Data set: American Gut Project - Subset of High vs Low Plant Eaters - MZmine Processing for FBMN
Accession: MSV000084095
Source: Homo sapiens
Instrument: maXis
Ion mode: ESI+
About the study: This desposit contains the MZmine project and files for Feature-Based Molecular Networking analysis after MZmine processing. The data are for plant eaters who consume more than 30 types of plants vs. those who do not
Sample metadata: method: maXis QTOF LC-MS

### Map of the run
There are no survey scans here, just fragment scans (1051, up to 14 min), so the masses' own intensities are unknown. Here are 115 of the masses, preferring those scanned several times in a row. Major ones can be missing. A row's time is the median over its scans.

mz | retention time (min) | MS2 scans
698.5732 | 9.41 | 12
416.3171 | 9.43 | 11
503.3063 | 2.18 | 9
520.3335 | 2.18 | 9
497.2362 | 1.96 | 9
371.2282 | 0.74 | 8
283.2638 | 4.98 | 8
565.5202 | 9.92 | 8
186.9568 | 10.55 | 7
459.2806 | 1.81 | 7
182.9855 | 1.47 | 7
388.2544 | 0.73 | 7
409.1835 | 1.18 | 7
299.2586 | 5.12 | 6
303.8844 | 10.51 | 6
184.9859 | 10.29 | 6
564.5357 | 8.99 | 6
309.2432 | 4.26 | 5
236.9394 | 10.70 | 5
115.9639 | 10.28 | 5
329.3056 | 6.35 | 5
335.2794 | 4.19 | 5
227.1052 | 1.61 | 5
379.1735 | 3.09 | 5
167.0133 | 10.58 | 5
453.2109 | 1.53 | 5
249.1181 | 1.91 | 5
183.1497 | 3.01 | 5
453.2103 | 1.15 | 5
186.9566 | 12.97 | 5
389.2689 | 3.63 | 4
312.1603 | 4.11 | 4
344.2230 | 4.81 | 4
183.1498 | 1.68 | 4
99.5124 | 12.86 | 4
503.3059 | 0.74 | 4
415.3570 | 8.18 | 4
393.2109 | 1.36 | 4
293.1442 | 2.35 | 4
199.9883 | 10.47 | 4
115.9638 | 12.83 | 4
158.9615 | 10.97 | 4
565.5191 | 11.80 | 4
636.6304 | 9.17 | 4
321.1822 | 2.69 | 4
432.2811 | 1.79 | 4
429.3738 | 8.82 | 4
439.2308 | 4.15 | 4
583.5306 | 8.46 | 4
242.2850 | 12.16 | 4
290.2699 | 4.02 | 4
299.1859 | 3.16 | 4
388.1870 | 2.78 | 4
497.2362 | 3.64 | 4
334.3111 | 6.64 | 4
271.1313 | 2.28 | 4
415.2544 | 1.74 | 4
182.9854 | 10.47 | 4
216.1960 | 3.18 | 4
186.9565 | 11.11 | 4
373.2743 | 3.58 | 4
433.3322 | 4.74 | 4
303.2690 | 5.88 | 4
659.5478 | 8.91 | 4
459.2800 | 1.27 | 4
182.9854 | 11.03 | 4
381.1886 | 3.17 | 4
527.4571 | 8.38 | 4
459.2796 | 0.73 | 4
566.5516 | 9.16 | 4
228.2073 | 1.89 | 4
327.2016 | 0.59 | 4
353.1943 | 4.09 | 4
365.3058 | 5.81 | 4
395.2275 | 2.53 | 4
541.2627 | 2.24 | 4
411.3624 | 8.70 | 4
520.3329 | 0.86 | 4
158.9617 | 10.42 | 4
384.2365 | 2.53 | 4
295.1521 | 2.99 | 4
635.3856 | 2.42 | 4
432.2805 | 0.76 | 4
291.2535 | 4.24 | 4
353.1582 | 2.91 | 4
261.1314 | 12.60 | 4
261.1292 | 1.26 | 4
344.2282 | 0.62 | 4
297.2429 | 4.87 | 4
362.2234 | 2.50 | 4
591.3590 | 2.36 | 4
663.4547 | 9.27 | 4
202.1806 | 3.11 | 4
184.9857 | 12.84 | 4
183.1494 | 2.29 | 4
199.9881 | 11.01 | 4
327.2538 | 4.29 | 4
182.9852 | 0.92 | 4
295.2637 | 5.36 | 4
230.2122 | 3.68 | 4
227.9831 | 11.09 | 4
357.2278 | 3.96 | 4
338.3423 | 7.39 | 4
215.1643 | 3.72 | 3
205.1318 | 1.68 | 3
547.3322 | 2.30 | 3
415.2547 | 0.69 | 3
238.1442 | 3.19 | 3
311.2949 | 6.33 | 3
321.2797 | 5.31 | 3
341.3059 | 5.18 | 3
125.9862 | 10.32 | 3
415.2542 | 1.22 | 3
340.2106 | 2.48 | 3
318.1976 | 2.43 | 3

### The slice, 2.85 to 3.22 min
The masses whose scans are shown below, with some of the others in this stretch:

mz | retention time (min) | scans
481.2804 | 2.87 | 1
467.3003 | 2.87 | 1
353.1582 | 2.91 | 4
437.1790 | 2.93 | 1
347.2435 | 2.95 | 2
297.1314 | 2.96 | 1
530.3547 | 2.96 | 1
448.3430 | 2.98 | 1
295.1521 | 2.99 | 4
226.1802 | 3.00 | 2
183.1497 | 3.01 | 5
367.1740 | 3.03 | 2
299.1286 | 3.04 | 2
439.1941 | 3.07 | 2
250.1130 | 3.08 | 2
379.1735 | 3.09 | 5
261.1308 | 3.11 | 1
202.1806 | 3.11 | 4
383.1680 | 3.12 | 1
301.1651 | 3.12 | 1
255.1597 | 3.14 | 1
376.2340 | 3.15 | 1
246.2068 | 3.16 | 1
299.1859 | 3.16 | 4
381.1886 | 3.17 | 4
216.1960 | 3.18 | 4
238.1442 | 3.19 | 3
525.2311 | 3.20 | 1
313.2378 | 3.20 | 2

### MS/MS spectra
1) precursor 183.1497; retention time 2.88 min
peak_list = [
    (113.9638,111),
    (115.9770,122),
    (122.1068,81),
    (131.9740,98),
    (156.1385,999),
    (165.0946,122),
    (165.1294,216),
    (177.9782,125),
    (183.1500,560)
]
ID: Ion C10H19N2O+, likely [M+H]+ of C10H18N2O; structure open. A better scan would help confirm this. Estimated probability 0.85.
Peak assignments: 156.1385 C9H18NO+ (HCN lost) | 183.1500 C10H19N2O+ precursor

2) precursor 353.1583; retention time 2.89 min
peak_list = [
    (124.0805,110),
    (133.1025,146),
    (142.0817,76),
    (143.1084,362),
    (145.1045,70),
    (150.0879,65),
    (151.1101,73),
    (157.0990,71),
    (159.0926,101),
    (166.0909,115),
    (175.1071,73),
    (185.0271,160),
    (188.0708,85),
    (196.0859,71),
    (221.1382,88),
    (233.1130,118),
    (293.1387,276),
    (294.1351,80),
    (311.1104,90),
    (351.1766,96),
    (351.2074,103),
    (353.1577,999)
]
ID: Precursor loses C3H6 to 311.1104.

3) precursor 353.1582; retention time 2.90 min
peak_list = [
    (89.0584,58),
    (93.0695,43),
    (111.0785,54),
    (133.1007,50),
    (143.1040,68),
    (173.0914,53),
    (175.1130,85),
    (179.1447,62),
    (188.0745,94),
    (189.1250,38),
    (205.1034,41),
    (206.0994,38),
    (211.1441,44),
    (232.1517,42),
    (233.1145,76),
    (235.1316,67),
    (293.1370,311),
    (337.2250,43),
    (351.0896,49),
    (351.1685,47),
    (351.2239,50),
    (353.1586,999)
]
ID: Best ion formula, uncertain: C16H26NaO7+. A better scan would help confirm this.

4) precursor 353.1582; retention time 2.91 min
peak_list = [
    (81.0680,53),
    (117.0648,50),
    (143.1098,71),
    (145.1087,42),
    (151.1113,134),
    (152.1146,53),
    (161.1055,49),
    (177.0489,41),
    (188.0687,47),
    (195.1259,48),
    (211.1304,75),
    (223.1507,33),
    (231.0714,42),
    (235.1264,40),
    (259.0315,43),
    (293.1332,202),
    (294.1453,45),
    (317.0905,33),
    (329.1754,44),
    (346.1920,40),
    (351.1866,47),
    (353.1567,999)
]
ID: Composition C16H26NaO7+; not identified further. A better scan would help confirm this.

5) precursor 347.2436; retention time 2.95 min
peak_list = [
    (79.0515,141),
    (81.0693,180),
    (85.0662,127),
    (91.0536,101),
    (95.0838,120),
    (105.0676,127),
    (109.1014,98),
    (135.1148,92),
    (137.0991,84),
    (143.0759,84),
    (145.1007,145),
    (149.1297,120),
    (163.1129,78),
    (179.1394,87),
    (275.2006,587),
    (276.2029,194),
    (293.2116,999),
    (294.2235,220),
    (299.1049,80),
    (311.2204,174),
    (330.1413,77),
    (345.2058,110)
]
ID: Ion C18H35O6+, likely [M+H]+ of C18H34O6; structure open. Estimated probability 0.83. Likely class: Fatty Acyls.
Peak assignments: 81.0693 C6H9+ | 91.0536 C7H7+ | 109.1014 C8H13+ | 145.1007 C11H13+ | 275.2006 C18H27O2+ | 293.2116 C18H29O3+ (3 H2O lost) | 311.2204 C18H31O4+ (2 H2O lost)
Possible structures for C18H34O6 [M+H]+ (probability): 39% Phloionic acid, O=C(O)CCCCCCCC(O)C(O)CCCCCCCC(=O)O | 8% CCCCCC(O)C(O)C1OC1C(O)CCCCCCCC(=O)O | 53% not listed

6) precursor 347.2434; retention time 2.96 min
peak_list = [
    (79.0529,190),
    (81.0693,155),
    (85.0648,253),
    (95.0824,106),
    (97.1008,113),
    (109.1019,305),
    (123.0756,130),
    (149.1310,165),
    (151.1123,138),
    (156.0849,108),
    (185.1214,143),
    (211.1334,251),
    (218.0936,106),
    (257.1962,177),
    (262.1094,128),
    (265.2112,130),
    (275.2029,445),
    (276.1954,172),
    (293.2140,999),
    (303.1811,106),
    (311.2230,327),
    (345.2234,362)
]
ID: Best ion formula, uncertain: C18H35O6+. A better scan would help confirm this.

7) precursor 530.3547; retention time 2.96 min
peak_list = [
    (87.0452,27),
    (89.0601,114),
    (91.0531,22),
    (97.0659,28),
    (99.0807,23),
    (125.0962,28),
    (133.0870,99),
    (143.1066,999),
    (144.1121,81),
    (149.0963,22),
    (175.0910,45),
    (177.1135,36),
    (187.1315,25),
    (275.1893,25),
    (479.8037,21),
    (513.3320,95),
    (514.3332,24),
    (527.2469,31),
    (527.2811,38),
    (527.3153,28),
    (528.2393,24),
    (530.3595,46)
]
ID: Fragments with one fitting formula: 89.0601 C4H9O2+. Ranked ion formulas (unconfirmed): C28H49N3NaO5+, score 0.09.

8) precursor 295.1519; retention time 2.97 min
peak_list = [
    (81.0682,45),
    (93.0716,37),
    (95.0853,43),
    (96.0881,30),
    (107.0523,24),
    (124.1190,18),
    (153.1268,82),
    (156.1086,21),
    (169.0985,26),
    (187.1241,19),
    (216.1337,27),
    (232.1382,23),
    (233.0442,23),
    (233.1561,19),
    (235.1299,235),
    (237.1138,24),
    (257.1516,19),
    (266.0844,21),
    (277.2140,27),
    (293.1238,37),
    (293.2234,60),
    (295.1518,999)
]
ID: Best ion formula, uncertain: C14H24NaO5+. Estimated probability 0.84.
Peak assignments: 95.0853 C7H11+ | 153.1268 C10H17O+ | 235.1299 C12H20NaO3+ (C2H4O2 lost) | 295.1518 C14H24NaO5+ precursor
Possible structures for C14H24O5 [M+Na]+ (probability): 12% CC(=O)OC1CC(C(C)(C)O)C(OC(C)=O)CC1C | 4% CC(=O)OCC(C)(OC(C)=O)C1CCC(CO)CC1 (in silico) | 84% not listed

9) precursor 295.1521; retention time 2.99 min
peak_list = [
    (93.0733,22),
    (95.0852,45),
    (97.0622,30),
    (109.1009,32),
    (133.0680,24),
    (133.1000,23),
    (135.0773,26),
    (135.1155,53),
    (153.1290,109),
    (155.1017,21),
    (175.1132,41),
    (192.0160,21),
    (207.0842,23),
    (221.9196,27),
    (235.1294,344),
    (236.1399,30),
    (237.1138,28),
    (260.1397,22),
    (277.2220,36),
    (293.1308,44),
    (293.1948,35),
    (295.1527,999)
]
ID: Best ion formula, uncertain: C14H24NaO5+. A better scan would help confirm this. Estimated probability 0.76.
Peak assignments: 95.0852 C7H11+ | 97.0622 C4H10NaO+ | 109.1009 C8H13+ | 133.1000 C10H13+ | 135.0773 C7H12NaO+ | 235.1294 C12H20NaO3+ (C2H4O2 lost) | 295.1527 C14H24NaO5+ precursor

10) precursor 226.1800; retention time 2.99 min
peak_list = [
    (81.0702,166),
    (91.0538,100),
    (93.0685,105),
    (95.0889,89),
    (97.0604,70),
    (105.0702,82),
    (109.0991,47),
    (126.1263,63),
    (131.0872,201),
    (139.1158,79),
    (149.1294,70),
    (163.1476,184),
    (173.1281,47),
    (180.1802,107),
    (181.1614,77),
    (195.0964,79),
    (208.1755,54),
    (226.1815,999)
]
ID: Best ion formula, uncertain: C13H24NO2+.

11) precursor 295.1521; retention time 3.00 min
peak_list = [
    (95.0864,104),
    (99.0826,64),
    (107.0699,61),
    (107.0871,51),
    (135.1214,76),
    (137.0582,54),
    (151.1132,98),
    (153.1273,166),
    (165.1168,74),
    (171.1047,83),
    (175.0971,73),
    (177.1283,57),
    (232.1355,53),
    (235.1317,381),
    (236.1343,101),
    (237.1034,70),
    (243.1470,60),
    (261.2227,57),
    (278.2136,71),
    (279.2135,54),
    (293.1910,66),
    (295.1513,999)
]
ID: Best ion formula, uncertain: C14H24NaO5+.

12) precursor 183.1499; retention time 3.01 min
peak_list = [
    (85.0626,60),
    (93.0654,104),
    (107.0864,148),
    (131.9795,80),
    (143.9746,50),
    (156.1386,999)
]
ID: Best ion formula, uncertain: C10H19N2O+. Estimated probability 0.65.
Peak assignments: 107.0864 C8H11+ (C2H8N2O lost) | 156.1386 C9H18NO+ (HCN lost)

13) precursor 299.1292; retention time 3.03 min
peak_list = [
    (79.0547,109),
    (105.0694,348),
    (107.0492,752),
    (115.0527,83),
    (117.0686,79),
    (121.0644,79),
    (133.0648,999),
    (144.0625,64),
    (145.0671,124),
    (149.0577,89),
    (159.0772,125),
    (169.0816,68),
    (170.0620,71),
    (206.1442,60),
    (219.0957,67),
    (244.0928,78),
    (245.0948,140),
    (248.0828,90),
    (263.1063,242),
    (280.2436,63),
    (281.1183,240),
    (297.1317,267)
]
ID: Best ion formula, uncertain: C18H19O4+. Estimated probability 0.80.
Peak assignments: 79.0547 C6H7+ | 105.0694 C8H9+ | 107.0492 C7H7O+ | 121.0644 C8H9O+ | 133.0648 C9H9O+ | 245.0948 C18H13O+ (3 H2O lost) | 263.1063 C18H15O2+ (2 H2O lost) | 281.1183 C18H17O3+ (H2O lost)

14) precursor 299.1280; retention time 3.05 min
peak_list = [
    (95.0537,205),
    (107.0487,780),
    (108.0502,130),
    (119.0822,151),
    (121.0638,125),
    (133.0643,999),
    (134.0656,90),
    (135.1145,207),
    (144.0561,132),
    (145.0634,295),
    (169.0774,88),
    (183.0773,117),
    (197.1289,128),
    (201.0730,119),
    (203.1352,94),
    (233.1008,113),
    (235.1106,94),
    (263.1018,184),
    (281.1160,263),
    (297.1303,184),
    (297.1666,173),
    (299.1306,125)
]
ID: [M+H]+ of C18H18O4; a weak lead is Enterolactone, O=C1OCC(Cc2cccc(O)c2)C1Cc1cccc(O)c1 or something close to it. Estimated probability 0.56.
Peak assignments: 107.0487 C7H7O+ | 121.0638 C8H9O+ | 133.0643 C9H9O+ | 144.0561 C10H8O+• | 235.1106 C17H15O+ (CH2O2 + H2O lost) | 281.1160 C18H17O3+ (H2O lost) | 299.1306 C18H19O4+ precursor
Possible structures for C18H18O4 [M+H]+ (probability): 26% Enterolactone, O=C1OCC(Cc2cccc(O)c2)C1Cc1cccc(O)c1 | 5% 3,4-bis[(4-hydroxyphenyl)methyl]oxolan-2-one, O=C1OCC(Cc2ccc(O)cc2)C1Cc1ccc(O)cc1 | 69% not listed

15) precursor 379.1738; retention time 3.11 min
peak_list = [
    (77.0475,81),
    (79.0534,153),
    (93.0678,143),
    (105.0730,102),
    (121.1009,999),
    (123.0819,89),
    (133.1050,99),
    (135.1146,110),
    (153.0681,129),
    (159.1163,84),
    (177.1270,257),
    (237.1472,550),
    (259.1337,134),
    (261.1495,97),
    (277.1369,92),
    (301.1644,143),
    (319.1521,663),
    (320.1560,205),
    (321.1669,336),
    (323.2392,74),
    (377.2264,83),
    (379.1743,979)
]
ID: Ion C18H28NaO7+, likely [M+Na]+ of C18H28O7; structure open. Estimated probability 0.94. Likely class: Carboxylic acids and derivatives.
Peak assignments: 79.0534 C6H7+ | 121.1009 C9H13+ | 159.1163 C12H15+ | 177.1270 C12H17O+ | 259.1337 C16H19O3+ | 261.1495 C16H21O3+ | 301.1644 C15H25O6+ (C3H3NaO lost) | 319.1521 C16H24NaO5+ (C2H4O2 lost) | 321.1669 C16H26NaO5+ (C2H2O2 lost) | 379.1743 C18H28NaO7+ precursor

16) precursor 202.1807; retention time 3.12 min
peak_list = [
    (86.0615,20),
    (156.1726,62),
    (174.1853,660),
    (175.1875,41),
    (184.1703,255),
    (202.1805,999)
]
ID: Ion C11H24NO2+, likely [M+H]+ of C11H23NO2; structure open. Estimated probability 0.97.
Peak assignments: 174.1853 C10H24NO+ (CO lost) | 184.1703 C11H22NO+ (H2O lost) | 202.1805 C11H24NO2+ precursor
Possible structures for C11H23NO2 [M+H]+ (probability): 18% CCCCCCCCN(C=O)CCO (in silico) | 82% not listed

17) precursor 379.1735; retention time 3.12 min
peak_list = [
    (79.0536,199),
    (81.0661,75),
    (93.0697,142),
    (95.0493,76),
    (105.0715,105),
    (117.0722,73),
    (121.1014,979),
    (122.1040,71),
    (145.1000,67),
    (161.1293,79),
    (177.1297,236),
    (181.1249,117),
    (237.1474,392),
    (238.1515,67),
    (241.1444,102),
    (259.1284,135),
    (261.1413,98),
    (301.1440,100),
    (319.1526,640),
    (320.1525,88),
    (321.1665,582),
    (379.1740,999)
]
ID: Ion C18H28NaO7+, likely [M+Na]+ of C18H28O7; structure open. Estimated probability 0.95. Likely class: Carboxylic acids and derivatives.
Peak assignments: 79.0536 C6H7+ | 93.0697 C7H9+ | 95.0493 C6H7O+ | 121.1014 C9H13+ | 145.1000 C11H13+ | 241.1444 C13H21O4+ | 301.1440 C18H21O4+ | 319.1526 C16H24NaO5+ (C2H4O2 lost) | 321.1665 C16H26NaO5+ (C2H2O2 lost) | 379.1740 C18H28NaO7+ precursor

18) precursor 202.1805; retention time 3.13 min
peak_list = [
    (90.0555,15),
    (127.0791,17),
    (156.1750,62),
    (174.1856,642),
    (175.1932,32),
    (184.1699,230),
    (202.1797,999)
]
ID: Ion C11H24NO2+, likely [M+H]+ of C11H23NO2; structure open. Estimated probability 0.97.
Peak assignments: 156.1750 C10H22N+ (CH2O2 lost) | 174.1856 C10H24NO+ (CO lost) | 184.1699 C11H22NO+ (H2O lost) | 202.1797 C11H24NO2+ precursor
Possible structures for C11H23NO2 [M+H]+ (probability): 18% CCCCCCCCN(C=O)CCO (in silico) | 82% not listed

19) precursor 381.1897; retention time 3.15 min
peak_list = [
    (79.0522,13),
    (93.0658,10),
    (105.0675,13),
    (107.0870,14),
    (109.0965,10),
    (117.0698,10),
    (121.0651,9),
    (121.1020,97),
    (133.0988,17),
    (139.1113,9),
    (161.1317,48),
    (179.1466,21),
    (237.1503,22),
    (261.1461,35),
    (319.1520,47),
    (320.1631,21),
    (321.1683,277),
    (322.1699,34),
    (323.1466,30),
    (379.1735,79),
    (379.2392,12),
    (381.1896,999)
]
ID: Ion C18H30NaO7+, likely [M+Na]+ of C18H30O7; structure open. Estimated probability 0.96.
Peak assignments: 121.1020 C9H13+ | 161.1317 C12H17+ | 261.1461 C14H22NaO3+ | 381.1896 C18H30NaO7+ precursor
Possible structures for C18H30O7 [M+Na]+ (probability): 16% 2-[6-(2,4-diacetyloxybutyl)-3-methyloxan-2-yl]ethyl acetate, CC(=O)OCCC(CC1CCC(C)C(CCOC(C)=O)O1)OC(C)=O | 84% not listed

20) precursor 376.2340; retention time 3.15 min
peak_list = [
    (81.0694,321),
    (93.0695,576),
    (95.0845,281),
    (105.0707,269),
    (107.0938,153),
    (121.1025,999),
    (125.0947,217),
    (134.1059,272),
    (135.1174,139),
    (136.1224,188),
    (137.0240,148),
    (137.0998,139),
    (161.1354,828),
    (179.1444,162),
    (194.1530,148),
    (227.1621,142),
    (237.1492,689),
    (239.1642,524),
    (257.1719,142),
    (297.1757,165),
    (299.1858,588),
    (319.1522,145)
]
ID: Appears at about the same time as scan 19, and together they fit one molecule, C18H30O7, as [M+Na]+ there and [M+NH4]+ here. So this ion is probably C18H34NO7+.

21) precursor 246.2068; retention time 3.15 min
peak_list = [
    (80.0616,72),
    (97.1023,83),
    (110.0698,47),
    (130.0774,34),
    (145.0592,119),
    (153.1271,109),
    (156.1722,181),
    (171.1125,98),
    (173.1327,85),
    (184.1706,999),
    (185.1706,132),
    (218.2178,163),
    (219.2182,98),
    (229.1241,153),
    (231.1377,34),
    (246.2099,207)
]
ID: Best ion formula, uncertain: C13H28NO3+. Estimated probability 0.61.
Peak assignments: 153.1271 C10H17O+ | 184.1706 C11H22NO+ (C2H6O2 lost)
Possible structures for C13H27NO3 [M+H]+ (probability): 19% N-[2-(2-hydroxyethoxy)ethyl]nonanamide, CCCCCCCCC(=O)NCCOCCO | 81% not listed

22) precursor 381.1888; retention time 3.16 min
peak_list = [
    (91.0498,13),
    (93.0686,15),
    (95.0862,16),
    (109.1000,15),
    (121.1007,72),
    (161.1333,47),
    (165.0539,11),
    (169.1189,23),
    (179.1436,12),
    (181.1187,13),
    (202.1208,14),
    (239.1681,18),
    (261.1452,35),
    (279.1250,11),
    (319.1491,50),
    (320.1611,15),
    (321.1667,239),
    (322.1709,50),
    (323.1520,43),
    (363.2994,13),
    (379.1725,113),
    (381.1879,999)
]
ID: Ion C18H30NaO7+, likely [M+Na]+ of C18H30O7; structure open. Estimated probability 0.94.
Peak assignments: 95.0862 C7H11+ | 121.1007 C9H13+ | 161.1333 C12H17+ | 165.0539 C9H9O3+ | 169.1189 C8H18NaO2+ | 179.1436 C12H19O+ | 181.1187 C9H18NaO2+ | 261.1452 C14H22NaO3+ | 321.1667 C16H26NaO5+ (C2H4O2 lost) | 381.1879 C18H30NaO7+ precursor
Possible structures for C18H30O7 [M+Na]+ (probability): 15% 2-[6-(2,4-diacetyloxybutyl)-3-methyloxan-2-yl]ethyl acetate, CC(=O)OCCC(CC1CCC(C)C(CCOC(C)=O)O1)OC(C)=O | 85% not listed

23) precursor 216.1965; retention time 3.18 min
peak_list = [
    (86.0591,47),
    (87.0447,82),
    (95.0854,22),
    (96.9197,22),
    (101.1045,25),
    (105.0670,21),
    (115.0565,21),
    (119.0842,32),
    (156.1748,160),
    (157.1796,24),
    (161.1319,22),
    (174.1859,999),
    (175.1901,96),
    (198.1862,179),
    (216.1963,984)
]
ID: Ion C12H26NO2+, likely [M+H]+ of C12H25NO2; structure open. Estimated probability 0.98. Likely class: Carboxylic acids and derivatives.
Peak assignments: 86.0591 C4H8NO+ | 87.0447 C4H7O2+ | 156.1748 C10H22N+ (C2H4O2 lost) | 174.1859 C10H24NO+ (C2H2O lost) | 198.1862 C12H24NO+ (H2O lost) | 216.1963 C12H26NO2+ precursor
Possible structures for C12H25NO2 [M+H]+ (probability): 20% CCCCCCCCN(CCO)C(C)=O (in silico) | 80% not listed

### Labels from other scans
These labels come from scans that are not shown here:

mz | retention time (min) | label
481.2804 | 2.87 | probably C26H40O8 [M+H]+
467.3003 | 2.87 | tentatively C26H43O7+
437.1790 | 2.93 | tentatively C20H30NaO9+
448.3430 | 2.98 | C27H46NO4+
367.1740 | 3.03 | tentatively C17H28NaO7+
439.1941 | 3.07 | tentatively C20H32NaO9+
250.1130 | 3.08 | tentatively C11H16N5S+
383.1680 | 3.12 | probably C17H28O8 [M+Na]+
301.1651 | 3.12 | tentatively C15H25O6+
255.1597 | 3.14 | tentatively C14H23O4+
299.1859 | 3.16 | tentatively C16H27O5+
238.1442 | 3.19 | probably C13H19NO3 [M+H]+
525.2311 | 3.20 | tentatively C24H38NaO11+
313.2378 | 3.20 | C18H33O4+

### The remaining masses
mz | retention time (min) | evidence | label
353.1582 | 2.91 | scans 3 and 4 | tentatively C16H26NaO7+
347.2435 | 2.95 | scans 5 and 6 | probably C18H34O6 [M+H]+
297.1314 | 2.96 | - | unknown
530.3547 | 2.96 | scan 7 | unknown
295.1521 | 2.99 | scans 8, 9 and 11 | tentatively C14H24NaO5+
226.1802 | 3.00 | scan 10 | tentatively C13H24NO2+
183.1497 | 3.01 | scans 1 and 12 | probably C10H18N2O [M+H]+
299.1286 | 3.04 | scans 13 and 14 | tentatively Enterolactone or an isomer, C18H18O4 [M+H]+
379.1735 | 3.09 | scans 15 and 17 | probably C18H28O7 [M+Na]+
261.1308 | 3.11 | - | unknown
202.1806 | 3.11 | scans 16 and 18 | probably C11H23NO2 [M+H]+
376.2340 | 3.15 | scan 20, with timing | probably [M+NH4]+ of the molecule that gives 381.1886 (C18H30O7)
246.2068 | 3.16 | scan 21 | tentatively C13H28NO3+
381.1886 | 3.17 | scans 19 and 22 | probably C18H30O7 [M+Na]+
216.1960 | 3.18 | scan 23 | probably C12H25NO2 [M+H]+

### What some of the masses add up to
- At 3.17 min, 2 masses probably come from one molecule, C18H30O7: 381.1886 [M+Na]+ and 376.2340 [M+NH4]+.